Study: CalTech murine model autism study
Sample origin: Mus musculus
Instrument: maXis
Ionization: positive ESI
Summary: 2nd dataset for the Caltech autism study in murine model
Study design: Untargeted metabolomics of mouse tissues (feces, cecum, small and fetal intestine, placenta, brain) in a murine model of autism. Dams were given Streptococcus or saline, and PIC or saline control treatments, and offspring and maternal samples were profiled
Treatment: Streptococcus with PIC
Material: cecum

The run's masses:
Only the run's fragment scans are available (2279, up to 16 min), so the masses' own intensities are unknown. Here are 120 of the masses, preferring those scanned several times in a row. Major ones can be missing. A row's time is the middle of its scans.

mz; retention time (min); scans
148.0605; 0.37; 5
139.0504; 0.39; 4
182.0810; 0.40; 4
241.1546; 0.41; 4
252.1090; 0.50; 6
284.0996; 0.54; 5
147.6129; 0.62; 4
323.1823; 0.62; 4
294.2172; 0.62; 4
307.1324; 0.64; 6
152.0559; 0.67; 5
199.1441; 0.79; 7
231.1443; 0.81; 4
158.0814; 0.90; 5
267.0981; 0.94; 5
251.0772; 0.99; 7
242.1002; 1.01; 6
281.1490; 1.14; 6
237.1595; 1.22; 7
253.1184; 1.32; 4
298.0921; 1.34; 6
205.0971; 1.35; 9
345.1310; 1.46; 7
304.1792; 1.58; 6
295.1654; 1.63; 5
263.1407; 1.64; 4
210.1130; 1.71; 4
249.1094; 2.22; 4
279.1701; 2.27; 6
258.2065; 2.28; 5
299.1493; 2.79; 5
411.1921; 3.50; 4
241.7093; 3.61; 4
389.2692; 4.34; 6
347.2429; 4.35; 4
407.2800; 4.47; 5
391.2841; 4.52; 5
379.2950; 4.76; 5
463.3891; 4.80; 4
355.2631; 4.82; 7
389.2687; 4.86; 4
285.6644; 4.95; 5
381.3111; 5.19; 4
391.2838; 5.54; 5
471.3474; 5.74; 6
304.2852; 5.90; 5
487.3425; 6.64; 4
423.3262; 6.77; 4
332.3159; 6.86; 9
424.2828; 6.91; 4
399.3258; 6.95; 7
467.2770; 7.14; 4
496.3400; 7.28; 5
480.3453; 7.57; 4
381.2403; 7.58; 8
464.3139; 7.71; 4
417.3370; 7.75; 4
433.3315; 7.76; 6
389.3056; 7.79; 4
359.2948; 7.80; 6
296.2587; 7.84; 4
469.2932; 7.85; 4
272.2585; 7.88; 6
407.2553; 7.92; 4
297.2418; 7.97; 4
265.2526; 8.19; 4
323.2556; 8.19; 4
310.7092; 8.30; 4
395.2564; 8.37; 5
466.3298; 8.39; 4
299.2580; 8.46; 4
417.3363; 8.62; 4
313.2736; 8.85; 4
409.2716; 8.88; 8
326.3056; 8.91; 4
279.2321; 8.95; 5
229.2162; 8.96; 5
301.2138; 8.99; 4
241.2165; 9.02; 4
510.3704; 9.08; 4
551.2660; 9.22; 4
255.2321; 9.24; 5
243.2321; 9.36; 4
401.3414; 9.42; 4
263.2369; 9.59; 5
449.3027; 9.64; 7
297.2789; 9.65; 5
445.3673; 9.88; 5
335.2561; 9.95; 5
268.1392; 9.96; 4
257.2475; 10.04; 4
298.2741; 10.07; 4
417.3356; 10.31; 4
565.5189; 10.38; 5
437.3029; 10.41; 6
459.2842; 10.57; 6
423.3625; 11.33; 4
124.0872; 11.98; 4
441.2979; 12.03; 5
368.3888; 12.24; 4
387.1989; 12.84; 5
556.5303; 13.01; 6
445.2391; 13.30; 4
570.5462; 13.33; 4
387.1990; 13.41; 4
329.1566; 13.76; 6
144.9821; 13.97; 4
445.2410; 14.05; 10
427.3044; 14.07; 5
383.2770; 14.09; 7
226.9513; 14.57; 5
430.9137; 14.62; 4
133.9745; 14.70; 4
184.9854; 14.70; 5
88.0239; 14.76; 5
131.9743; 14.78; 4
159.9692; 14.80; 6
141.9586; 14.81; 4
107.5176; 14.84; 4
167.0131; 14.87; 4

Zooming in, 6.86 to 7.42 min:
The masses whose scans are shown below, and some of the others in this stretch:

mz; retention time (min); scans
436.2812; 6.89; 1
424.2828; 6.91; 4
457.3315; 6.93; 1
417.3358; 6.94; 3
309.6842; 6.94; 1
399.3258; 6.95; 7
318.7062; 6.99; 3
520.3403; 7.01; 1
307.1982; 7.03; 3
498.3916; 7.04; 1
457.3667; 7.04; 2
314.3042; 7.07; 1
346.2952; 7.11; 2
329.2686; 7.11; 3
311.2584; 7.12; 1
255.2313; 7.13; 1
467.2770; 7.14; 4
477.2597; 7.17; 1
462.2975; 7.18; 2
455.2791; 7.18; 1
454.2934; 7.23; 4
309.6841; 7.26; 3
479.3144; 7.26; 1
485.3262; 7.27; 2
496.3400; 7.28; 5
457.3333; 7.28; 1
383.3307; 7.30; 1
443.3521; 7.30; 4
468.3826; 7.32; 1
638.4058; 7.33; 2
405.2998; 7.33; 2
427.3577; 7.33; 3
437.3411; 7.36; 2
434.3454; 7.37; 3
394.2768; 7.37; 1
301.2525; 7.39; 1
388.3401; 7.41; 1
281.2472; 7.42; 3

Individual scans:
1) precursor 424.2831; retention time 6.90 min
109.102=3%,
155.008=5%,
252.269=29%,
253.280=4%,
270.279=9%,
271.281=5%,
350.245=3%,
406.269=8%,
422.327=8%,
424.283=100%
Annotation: Ion formula probably C20H43NO6P+. Confidence 0.75.
Peak formulas, by exact mass:
424.283 C20H43NO6P+ (precursor)
406.269 C20H41NO5P+
350.245 C17H37NO4P+
270.279 C17H36NO+
252.269 C17H34N+
109.102 C8H13+

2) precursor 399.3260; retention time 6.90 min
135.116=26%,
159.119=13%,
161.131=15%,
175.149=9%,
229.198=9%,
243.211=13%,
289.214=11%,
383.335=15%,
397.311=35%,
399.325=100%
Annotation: Ion formula C27H43O2+; adduct and structure open.

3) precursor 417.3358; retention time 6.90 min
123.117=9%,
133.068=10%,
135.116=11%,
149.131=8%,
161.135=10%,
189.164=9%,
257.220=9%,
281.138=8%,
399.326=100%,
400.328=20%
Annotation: Ion formula C27H45O3+; adduct and structure open. Confidence 1.00. Likely class: Steroids and steroid derivatives.
Ranked candidates for C27H44O3 [M+H]+:
Calcitriol, C=C1C(=CC=C2CCCC3(C)C2CCC3C(C)CCCC(C)(C)O)CC(O)CC1O: 10%
Secalciferol, C=C1CCC(O)CC1=CC=C1CCCC2(C)C1CCC2C(C)CCC(O)C(C)(C)O: 5%
3-hydroxy-5-cholestenoic acid, CC(CCCC(C)C1CCC2C3CC=C4CC(O)CCC4(C)C3CCC12C)C(=O)O: 4%
not listed: 81%
Peak formulas, by exact mass:
399.326 C27H43O2+
189.164 C14H21+
149.131 C11H17+
135.116 C10H15+
123.117 C9H15+

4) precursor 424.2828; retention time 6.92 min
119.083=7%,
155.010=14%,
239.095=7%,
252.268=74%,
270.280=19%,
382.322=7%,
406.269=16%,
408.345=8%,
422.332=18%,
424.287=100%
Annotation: No confident formula. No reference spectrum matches.

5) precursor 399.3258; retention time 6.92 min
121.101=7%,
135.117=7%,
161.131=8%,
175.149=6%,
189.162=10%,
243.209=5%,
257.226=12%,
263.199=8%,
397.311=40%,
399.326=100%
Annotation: Ion formula probably C27H43O2+.

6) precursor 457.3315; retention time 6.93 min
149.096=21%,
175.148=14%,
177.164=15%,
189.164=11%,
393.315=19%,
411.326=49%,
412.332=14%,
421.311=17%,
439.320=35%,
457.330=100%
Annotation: Ion formula C29H45O4+; adduct and structure open. Confidence 1.00.
Peak formulas, by exact mass:
457.330 C29H45O4+ (precursor)
439.320 C29H43O3+
421.311 C29H41O2+
411.326 C28H43O2+
393.315 C28H41O+
189.164 C14H21+
177.164 C13H21+
175.148 C13H19+
149.096 C10H13O+

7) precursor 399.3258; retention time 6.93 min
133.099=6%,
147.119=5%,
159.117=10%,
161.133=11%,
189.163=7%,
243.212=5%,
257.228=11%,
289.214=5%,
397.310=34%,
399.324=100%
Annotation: Ion formula C27H43O2+; adduct and structure open. Confidence 0.97. Likely class: Steroids and steroid derivatives.
Peak formulas, by exact mass:
399.324 C27H43O2+ (precursor)
257.228 C19H29+
243.212 C18H27+
189.163 C14H21+
161.133 C12H17+
159.117 C12H15+

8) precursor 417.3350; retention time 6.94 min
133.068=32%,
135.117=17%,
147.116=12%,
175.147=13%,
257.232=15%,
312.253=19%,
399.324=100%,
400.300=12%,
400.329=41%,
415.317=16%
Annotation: Ion formula C27H45O3+; adduct and structure open. Confidence 1.00. Likely class: Steroids and steroid derivatives.
Ranked candidates for C27H44O3 [M+H]+:
Calcitriol, C=C1C(=CC=C2CCCC3(C)C2CCC3C(C)CCCC(C)(C)O)CC(O)CC1O: 11%
Secalciferol, C=C1CCC(O)CC1=CC=C1CCCC2(C)C1CCC2C(C)CCC(O)C(C)(C)O: 10%
3-hydroxy-5-cholestenoic acid, CC(CCCC(C)C1CCC2C3CC=C4CC(O)CCC4(C)C3CCC12C)C(=O)O: 10%
not listed: 69%
Peak formulas, by exact mass:
399.324 C27H43O2+
175.147 C13H19+
147.116 C11H15+
135.117 C10H15+

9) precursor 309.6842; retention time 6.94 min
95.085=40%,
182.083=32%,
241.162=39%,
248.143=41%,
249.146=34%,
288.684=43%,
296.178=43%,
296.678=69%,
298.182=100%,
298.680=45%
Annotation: No confident formula. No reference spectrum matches.

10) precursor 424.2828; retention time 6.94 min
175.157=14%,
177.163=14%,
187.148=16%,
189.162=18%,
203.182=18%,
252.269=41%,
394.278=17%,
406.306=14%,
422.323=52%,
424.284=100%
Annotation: Ion formula probably C20H43NO6P+. This scan alone may not settle the call.

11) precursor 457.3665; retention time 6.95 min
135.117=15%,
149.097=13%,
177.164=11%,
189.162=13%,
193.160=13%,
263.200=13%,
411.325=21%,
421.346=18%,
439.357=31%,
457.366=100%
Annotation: Ion formula C30H49O3+; adduct and structure open. Confidence 0.99.
Peak formulas, by exact mass:
457.366 C30H49O3+ (precursor)
439.357 C30H47O2+
421.346 C30H45O+
411.325 C28H43O2+
263.200 C17H27O2+
193.160 C13H21O+
189.162 C14H21+
177.164 C13H21+
149.097 C10H13O+
135.117 C10H15+

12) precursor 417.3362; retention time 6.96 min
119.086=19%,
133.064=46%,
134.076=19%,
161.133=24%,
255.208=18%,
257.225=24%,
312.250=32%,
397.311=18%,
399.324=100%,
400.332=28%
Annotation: Ion formula C27H45O3+; adduct and structure open. Confidence 1.00. Likely class: Steroids and steroid derivatives.
Ranked candidates for C27H44O3 [M+H]+:
Secalciferol, C=C1CCC(O)CC1=CC=C1CCCC2(C)C1CCC2C(C)CCC(O)C(C)(C)O: 32%
Tacalcitol, C=C1C(=CC=C2CCCC3(C)C2CCC3C(C)CCC(O)C(C)C)CC(O)CC1O: 20%
3alpha-Hydroxy-5beta-cholest-24-en-26-oic acid, CC(=CCCC(C)C1CCC2C3CCC4CC(O)CCC4(C)C3CCC12C)C(=O)O: 5%
not listed: 43%
Peak formulas, by exact mass:
399.324 C27H43O2+
257.225 C19H29+
161.133 C12H17+
133.064 C9H9O+
119.086 C9H11+

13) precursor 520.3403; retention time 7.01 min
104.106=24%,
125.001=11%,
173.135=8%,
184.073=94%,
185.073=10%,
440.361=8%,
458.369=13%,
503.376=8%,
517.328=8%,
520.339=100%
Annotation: lysophosphatidylcholine; LPC 18:2; C26H50NO7P; [M+H]+. The chain is known only by its carbons and double bonds.
Peak formulas, by exact mass:
520.339 C26H51NO7P+ (precursor)
184.073 C5H15NO4P+
125.001 C2H6O4P+
104.106 C5H14NO+

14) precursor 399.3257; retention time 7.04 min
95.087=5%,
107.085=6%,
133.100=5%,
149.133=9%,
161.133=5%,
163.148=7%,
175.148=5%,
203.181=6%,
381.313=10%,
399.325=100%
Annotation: Ion formula C27H43O2+; adduct and structure open. Confidence 0.97.
Peak formulas, by exact mass:
399.325 C27H43O2+ (precursor)
381.313 C27H41O+
175.148 C13H19+
163.148 C12H19+
161.133 C12H17+
149.133 C11H17+
133.100 C10H13+
107.085 C8H11+

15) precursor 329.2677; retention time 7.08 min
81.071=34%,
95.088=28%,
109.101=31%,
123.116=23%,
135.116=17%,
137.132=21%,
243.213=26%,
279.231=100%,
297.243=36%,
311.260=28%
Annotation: Ion formula C19H37O4+; adduct and structure open. Confidence 1.00.
Peak formulas, by exact mass:
311.260 C19H35O3+
297.243 C18H33O3+
279.231 C18H31O2+
243.213 C18H27+
137.132 C10H17+
135.116 C10H15+
123.116 C9H15+
109.101 C8H13+
81.071 C6H9+

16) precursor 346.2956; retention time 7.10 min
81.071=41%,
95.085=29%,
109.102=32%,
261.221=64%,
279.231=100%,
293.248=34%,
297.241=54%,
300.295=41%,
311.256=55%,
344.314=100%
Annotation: Likely formula C19H36O4 ([M+NH4]+, ion C19H40NO4+). Confidence 0.94.
Peak formulas, by exact mass:
311.256 C19H35O3+
297.241 C18H33O3+
293.248 C19H33O2+
279.231 C18H31O2+
261.221 C18H29O+
109.102 C8H13+
95.085 C7H11+
81.071 C6H9+

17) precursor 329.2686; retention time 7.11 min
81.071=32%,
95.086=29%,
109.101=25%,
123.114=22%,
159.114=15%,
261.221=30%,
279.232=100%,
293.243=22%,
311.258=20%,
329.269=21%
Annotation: Elutes with scan 16, and together they fit one molecule, C19H36O4, as [M+NH4]+ there and [M+H]+ here. So this ion is probably C19H37O4+.
Peak formulas, by exact mass:
329.269 C19H37O4+ (precursor)
311.258 C19H35O3+
279.232 C18H31O2+
261.221 C18H29O+
109.101 C8H13+
95.086 C7H11+
81.071 C6H9+

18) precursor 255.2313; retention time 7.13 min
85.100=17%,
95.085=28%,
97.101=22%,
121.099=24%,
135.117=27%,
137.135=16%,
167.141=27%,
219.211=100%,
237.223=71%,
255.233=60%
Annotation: Ion formula C16H31O2+; adduct and structure open. Confidence 1.00.
Ranked candidates for C16H30O2 [M+H]+:
5-hexadecanolide, CCCCCCCCCCCC1CCCC(=O)O1: 14%
8-nonyloxocan-2-one, CCCCCCCCCC1CCCCCC(=O)O1: 3%
7-decyloxepan-2-one, CCCCCCCCCCC1CCCCC(=O)O1: 3%
not listed: 80%
Peak formulas, by exact mass:
255.233 C16H31O2+ (precursor)
237.223 C16H29O+
219.211 C16H27+
135.117 C10H15+
97.101 C7H13+
95.085 C7H11+
85.100 C6H13+

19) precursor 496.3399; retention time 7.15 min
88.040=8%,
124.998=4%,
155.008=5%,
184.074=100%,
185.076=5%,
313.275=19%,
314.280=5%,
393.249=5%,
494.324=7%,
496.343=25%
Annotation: Ion formula C24H51NO7P+; adduct and structure open. Confidence 0.99. Likely class: Glycerophospholipids.
Peak formulas, by exact mass:
496.343 C24H51NO7P+ (precursor)
313.275 C19H37O3+
184.074 C5H15NO4P+
88.040 C3H6NO2+

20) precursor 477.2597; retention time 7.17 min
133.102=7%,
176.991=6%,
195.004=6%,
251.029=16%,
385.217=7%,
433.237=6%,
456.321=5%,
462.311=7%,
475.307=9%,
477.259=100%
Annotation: Ion formula C21H43NaO8P+; adduct and structure open. Another ion of the same compound would help confirm this.

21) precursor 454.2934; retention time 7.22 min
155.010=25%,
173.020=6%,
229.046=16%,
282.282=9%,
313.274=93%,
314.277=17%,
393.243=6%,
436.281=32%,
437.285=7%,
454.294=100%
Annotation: lysophosphatidylethanolamine; LPE 16:0; C21H44NO7P; [M+H]+.
Peak formulas, by exact mass:
454.294 C21H45NO7P+ (precursor)
436.281 C21H43NO6P+
393.243 C19H38O6P+
313.274 C19H37O3+
229.046 C6H14O7P+
173.020 C3H10O6P+
155.010 C3H8O5P+

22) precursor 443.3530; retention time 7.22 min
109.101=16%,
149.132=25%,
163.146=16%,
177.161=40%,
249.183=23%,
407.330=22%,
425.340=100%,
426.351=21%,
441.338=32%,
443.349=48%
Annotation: Ion formula C29H47O3+; adduct and structure open. Confidence 0.96.
Peak formulas, by exact mass:
443.349 C29H47O3+ (precursor)
425.340 C29H45O2+
407.330 C29H43O+
249.183 C16H25O2+
149.132 C11H17+
109.101 C8H13+

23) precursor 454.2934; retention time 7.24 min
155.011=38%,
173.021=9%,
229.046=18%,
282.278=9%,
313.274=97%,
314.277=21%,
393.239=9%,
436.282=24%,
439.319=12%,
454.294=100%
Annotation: [M+H]+ of LPE 16:0, C21H44NO7P (rule-based lipid annotation).
Peak formulas, by exact mass:
454.294 C21H45NO7P+ (precursor)
436.282 C21H43NO6P+
393.239 C19H38O6P+
313.274 C19H37O3+
282.278 C18H36NO+
229.046 C6H14O7P+
173.021 C3H10O6P+
155.011 C3H8O5P+

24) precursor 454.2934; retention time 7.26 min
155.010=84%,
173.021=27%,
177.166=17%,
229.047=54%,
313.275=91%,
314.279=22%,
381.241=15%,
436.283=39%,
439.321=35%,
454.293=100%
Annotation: Fragments are those of a lysophosphatidylethanolamine. Mass fits LPE 16:0, C21H44NO7P, as [M+H]+.
Peak formulas, by exact mass:
454.293 C21H45NO7P+ (precursor)
436.283 C21H43NO6P+
381.241 C18H38O6P+
313.275 C19H37O3+
229.047 C6H14O7P+
173.021 C3H10O6P+
155.010 C3H8O5P+

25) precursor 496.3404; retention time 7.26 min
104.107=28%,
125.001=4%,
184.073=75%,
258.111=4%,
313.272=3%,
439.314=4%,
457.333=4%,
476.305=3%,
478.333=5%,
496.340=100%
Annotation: lysophosphatidylcholine; LPC 16:0; C24H50NO7P; [M+H]+. Branching and the place of the chain on the backbone are not determined.
Peak formulas, by exact mass:
496.340 C24H51NO7P+ (precursor)
478.333 C24H49NO6P+
313.272 C19H37O3+
184.073 C5H15NO4P+
104.107 C5H14NO+

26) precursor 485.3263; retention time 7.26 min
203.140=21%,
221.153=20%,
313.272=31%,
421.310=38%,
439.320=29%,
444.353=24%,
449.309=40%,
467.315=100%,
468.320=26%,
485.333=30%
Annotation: Ion formula C30H45O5+; adduct and structure open. Confidence 0.99.
Peak formulas, by exact mass:
467.315 C30H43O4+
439.320 C29H43O3+
421.310 C29H41O2+
313.272 C19H37O3+
221.153 C14H21O2+

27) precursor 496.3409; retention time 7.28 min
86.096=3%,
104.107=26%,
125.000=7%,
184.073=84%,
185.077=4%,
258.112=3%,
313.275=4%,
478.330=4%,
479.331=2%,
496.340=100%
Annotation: lysophosphatidylcholine; LPC 16:0; C24H50NO7P; [M+H]+.
Peak formulas, by exact mass:
496.340 C24H51NO7P+ (precursor)
478.330 C24H49NO6P+
313.275 C19H37O3+
184.073 C5H15NO4P+
125.000 C2H6O4P+
104.107 C5H14NO+

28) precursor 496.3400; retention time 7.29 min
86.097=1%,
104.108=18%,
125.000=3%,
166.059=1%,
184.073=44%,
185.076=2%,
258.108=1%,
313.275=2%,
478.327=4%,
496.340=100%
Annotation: Fragments are those of a lysophosphatidylcholine. Mass fits LPC 16:0, C24H50NO7P, as [M+H]+.
Peak formulas, by exact mass:
496.340 C24H51NO7P+ (precursor)
478.327 C24H49NO6P+
184.073 C5H15NO4P+
125.000 C2H6O4P+
104.108 C5H14NO+

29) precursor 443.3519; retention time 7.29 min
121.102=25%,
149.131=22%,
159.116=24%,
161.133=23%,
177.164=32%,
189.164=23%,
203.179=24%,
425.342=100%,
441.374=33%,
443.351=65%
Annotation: Ion formula C29H47O3+; adduct and structure open. Confidence 1.00.
Peak formulas, by exact mass:
443.351 C29H47O3+ (precursor)
425.342 C29H45O2+
203.179 C15H23+
189.164 C14H21+
177.164 C13H21+
161.133 C12H17+
159.116 C12H15+
149.131 C11H17+
121.102 C9H13+

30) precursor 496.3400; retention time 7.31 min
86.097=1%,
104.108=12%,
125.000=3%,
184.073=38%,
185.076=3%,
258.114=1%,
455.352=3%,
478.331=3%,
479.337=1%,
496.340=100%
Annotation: Fragments are those of a lysophosphatidylcholine. Mass fits LPC 16:0, C24H50NO7P, as [M+H]+. The spectrum gives chain length, not branching or attachment site.
Peak formulas, by exact mass:
496.340 C24H51NO7P+ (precursor)
478.331 C24H49NO6P+
184.073 C5H15NO4P+
125.000 C2H6O4P+
104.108 C5H14NO+

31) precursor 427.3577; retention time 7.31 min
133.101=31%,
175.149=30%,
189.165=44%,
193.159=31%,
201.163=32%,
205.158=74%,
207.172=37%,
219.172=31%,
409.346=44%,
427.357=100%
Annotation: Ion formula C29H47O2+; adduct and structure open. Confidence 1.00. Likely class: Prenol lipids.
Peak formulas, by exact mass:
427.357 C29H47O2+ (precursor)
409.346 C29H45O+
205.158 C14H21O+
201.163 C15H21+
193.159 C13H21O+
175.149 C13H19+
133.101 C10H13+

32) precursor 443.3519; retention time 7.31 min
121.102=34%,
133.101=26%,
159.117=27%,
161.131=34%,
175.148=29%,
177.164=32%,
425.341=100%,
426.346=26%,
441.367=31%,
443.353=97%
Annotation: Ion formula C29H47O3+; adduct and structure open. Confidence 1.00.
Peak formulas, by exact mass:
443.353 C29H47O3+ (precursor)
425.341 C29H45O2+
177.164 C13H21+
175.148 C13H19+
161.131 C12H17+
159.117 C12H15+
133.101 C10H13+
121.102 C9H13+

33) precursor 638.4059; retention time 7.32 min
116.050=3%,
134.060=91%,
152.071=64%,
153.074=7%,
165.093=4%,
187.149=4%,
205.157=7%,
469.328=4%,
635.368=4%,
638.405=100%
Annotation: Likely formula C38H55NO7 ([M+H]+, ion C38H56NO7+). Confidence 0.93. Likely class: Prenol lipids.
Ranked candidates for C38H55NO7 [M+H]+:
CNc1ccccc1C(=O)OC1CC2(C)C(O)CC3(C)C(C(=O)CC4C5(C)CCC(O)C(C)(CO)C5CCC43C)C2CC1(C)C=O: 44%
CNc1ccccc1C(=O)OC1CC2(C)C(O)CC3(C)C4(C)CCC5C(C)(CO)C(O)CCC5(C)C4CC4OC43C2CC1(C)C=O: 18%
not listed: 38%
Peak formulas, by exact mass:
638.405 C38H56NO7+ (precursor)
469.328 C30H45O4+
187.149 C14H19+
152.071 C8H10NO2+
134.060 C8H8NO+

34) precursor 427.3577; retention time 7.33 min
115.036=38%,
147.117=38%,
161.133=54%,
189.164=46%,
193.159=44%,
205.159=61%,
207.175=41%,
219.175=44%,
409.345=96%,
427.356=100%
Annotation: Ion formula C29H47O2+; adduct and structure open. Confidence 1.00. Likely class: Prenol lipids.
Peak formulas, by exact mass:
427.356 C29H47O2+ (precursor)
409.345 C29H45O+
219.175 C15H23O+
207.175 C14H23O+
205.159 C14H21O+
193.159 C13H21O+
189.164 C14H21+
161.133 C12H17+
147.117 C11H15+

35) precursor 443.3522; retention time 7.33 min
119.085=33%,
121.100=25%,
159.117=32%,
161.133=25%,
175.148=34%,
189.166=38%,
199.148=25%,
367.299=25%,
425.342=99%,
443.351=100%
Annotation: Ion formula C29H47O3+; adduct and structure open. Confidence 1.00.
Peak formulas, by exact mass:
443.351 C29H47O3+ (precursor)
425.342 C29H45O2+
367.299 C26H39O+
199.148 C15H19+
175.148 C13H19+
161.133 C12H17+
159.117 C12H15+
121.100 C9H13+
119.085 C9H11+

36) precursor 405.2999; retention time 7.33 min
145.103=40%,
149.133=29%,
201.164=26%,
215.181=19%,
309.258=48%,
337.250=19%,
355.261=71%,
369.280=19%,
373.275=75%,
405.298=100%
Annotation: Ion formula C25H41O4+; adduct and structure open. Confidence 0.99. Likely class: Steroids and steroid derivatives.
Peak formulas, by exact mass:
405.298 C25H41O4+ (precursor)
373.275 C24H37O3+
369.280 C25H37O2+
355.261 C24H35O2+
337.250 C24H33O+
309.258 C23H33+
201.164 C15H21+
149.133 C11H17+

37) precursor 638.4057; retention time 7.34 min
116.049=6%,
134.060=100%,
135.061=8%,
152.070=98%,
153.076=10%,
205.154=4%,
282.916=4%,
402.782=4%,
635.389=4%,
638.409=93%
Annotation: Likely formula C38H55NO7 ([M+H]+, ion C38H56NO7+). Confidence 0.93. Likely class: Prenol lipids.
Ranked candidates for C38H55NO7 [M+H]+:
CNc1ccccc1C(=O)OC1CC2(C)C(O)CC3(C)C(C(=O)CC4C5(C)CCC(O)C(C)(CO)C5CCC43C)C2CC1(C)C=O: 44%
CNc1ccccc1C(=O)OC1CC2(C)C(O)CC3(C)C4(C)CCC5C(C)(CO)C(O)CCC5(C)C4CC4OC43C2CC1(C)C=O: 18%
not listed: 38%
Peak formulas, by exact mass:
638.409 C38H56NO7+ (precursor)
152.070 C8H10NO2+
134.060 C8H8NO+
116.049 C8H6N+

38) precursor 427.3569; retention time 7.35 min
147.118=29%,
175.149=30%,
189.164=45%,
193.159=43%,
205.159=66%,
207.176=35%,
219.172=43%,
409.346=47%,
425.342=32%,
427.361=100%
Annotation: Ion formula C29H47O2+; adduct and structure open. Confidence 1.00. Likely class: Prenol lipids.
Peak formulas, by exact mass:
427.361 C29H47O2+ (precursor)
409.346 C29H45O+
207.176 C14H23O+
205.159 C14H21O+
193.159 C13H21O+
189.164 C14H21+
175.149 C13H19+
147.118 C11H15+

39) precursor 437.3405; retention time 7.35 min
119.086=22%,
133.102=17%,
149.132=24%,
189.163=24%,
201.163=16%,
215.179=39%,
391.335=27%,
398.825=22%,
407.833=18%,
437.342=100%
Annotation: Ion formula C30H45O2+; adduct and structure open. Confidence 0.97.
Peak formulas, by exact mass:
437.342 C30H45O2+ (precursor)
391.335 C29H43+
215.179 C16H23+
201.163 C15H21+
189.163 C14H21+
149.132 C11H17+
133.102 C10H13+
119.086 C9H11+

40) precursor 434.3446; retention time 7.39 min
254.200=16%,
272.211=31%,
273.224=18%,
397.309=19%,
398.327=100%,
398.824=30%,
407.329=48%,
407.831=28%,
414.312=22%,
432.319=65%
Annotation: No confident formula. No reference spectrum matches.

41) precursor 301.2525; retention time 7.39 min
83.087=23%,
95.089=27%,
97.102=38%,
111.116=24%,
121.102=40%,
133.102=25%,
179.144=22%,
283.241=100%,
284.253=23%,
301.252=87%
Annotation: Ion formula C21H33O+; adduct and structure open. Confidence 0.95.
Ranked candidates for C21H32O [M+H]+:
C=CC1CCC2C3CC=C4CC(O)CCC4(C)C3CCC12C: 4%
CC1=CC2=CCC3C(CCC4(C)C3CCC4(C)O)C2(C)CC1: 3%
C=CC1(C)CC=C2C(CCC3C(C)(C(C)=O)CCCC23C)C1: 3%
not listed: 90%
Peak formulas, by exact mass:
301.252 C21H33O+ (precursor)
283.241 C21H31+
179.144 C12H19O+
133.102 C10H13+
121.102 C9H13+
111.116 C8H15+
97.102 C7H13+
83.087 C6H11+

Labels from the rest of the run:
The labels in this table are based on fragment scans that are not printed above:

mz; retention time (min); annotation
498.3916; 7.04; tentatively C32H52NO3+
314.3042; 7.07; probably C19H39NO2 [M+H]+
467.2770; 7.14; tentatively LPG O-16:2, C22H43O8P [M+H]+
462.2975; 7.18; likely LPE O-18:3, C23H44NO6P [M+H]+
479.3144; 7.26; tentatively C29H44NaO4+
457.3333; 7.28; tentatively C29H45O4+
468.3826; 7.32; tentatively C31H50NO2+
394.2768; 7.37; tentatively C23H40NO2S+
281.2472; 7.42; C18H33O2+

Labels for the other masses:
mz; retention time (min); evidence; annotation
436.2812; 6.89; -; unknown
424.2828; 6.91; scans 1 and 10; tentatively C20H43NO6P+
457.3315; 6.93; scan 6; C29H45O4+
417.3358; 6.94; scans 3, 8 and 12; C27H45O3+
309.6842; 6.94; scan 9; unknown
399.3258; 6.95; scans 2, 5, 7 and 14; probably C27H43O2+
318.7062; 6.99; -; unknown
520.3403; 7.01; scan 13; LPC 18:2, C26H50NO7P [M+H]+
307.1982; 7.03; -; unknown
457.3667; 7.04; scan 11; C30H49O3+
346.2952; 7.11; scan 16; probably C19H36O4 [M+NH4]+
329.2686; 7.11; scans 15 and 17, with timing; probably [M+H]+ of the molecule that gives 346.2952 (C19H36O4)
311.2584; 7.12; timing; probably [M+H-H2O]+ of the molecule that gives 346.2952 (C19H36O4)
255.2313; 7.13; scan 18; C16H31O2+
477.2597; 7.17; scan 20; probably C21H43NaO8P+
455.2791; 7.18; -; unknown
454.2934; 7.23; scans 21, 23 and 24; LPE 16:0, C21H44NO7P [M+H]+
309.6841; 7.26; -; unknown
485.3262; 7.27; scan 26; C30H45O5+
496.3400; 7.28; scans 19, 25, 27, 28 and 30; LPC 16:0, C24H50NO7P [M+H]+
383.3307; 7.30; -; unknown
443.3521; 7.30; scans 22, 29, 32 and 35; C29H47O3+
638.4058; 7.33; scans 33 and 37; probably C38H55NO7 [M+H]+
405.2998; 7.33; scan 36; C25H41O4+
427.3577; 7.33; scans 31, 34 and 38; C29H47O2+
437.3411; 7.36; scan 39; C30H45O2+
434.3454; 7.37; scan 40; unknown
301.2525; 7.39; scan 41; C21H33O+
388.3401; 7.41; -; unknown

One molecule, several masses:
- At 7.11 min, 3 masses probably come from one molecule, C19H36O4: 346.2952 [M+NH4]+, 329.2686 [M+H]+ and 311.2584 [M+H-H2O]+.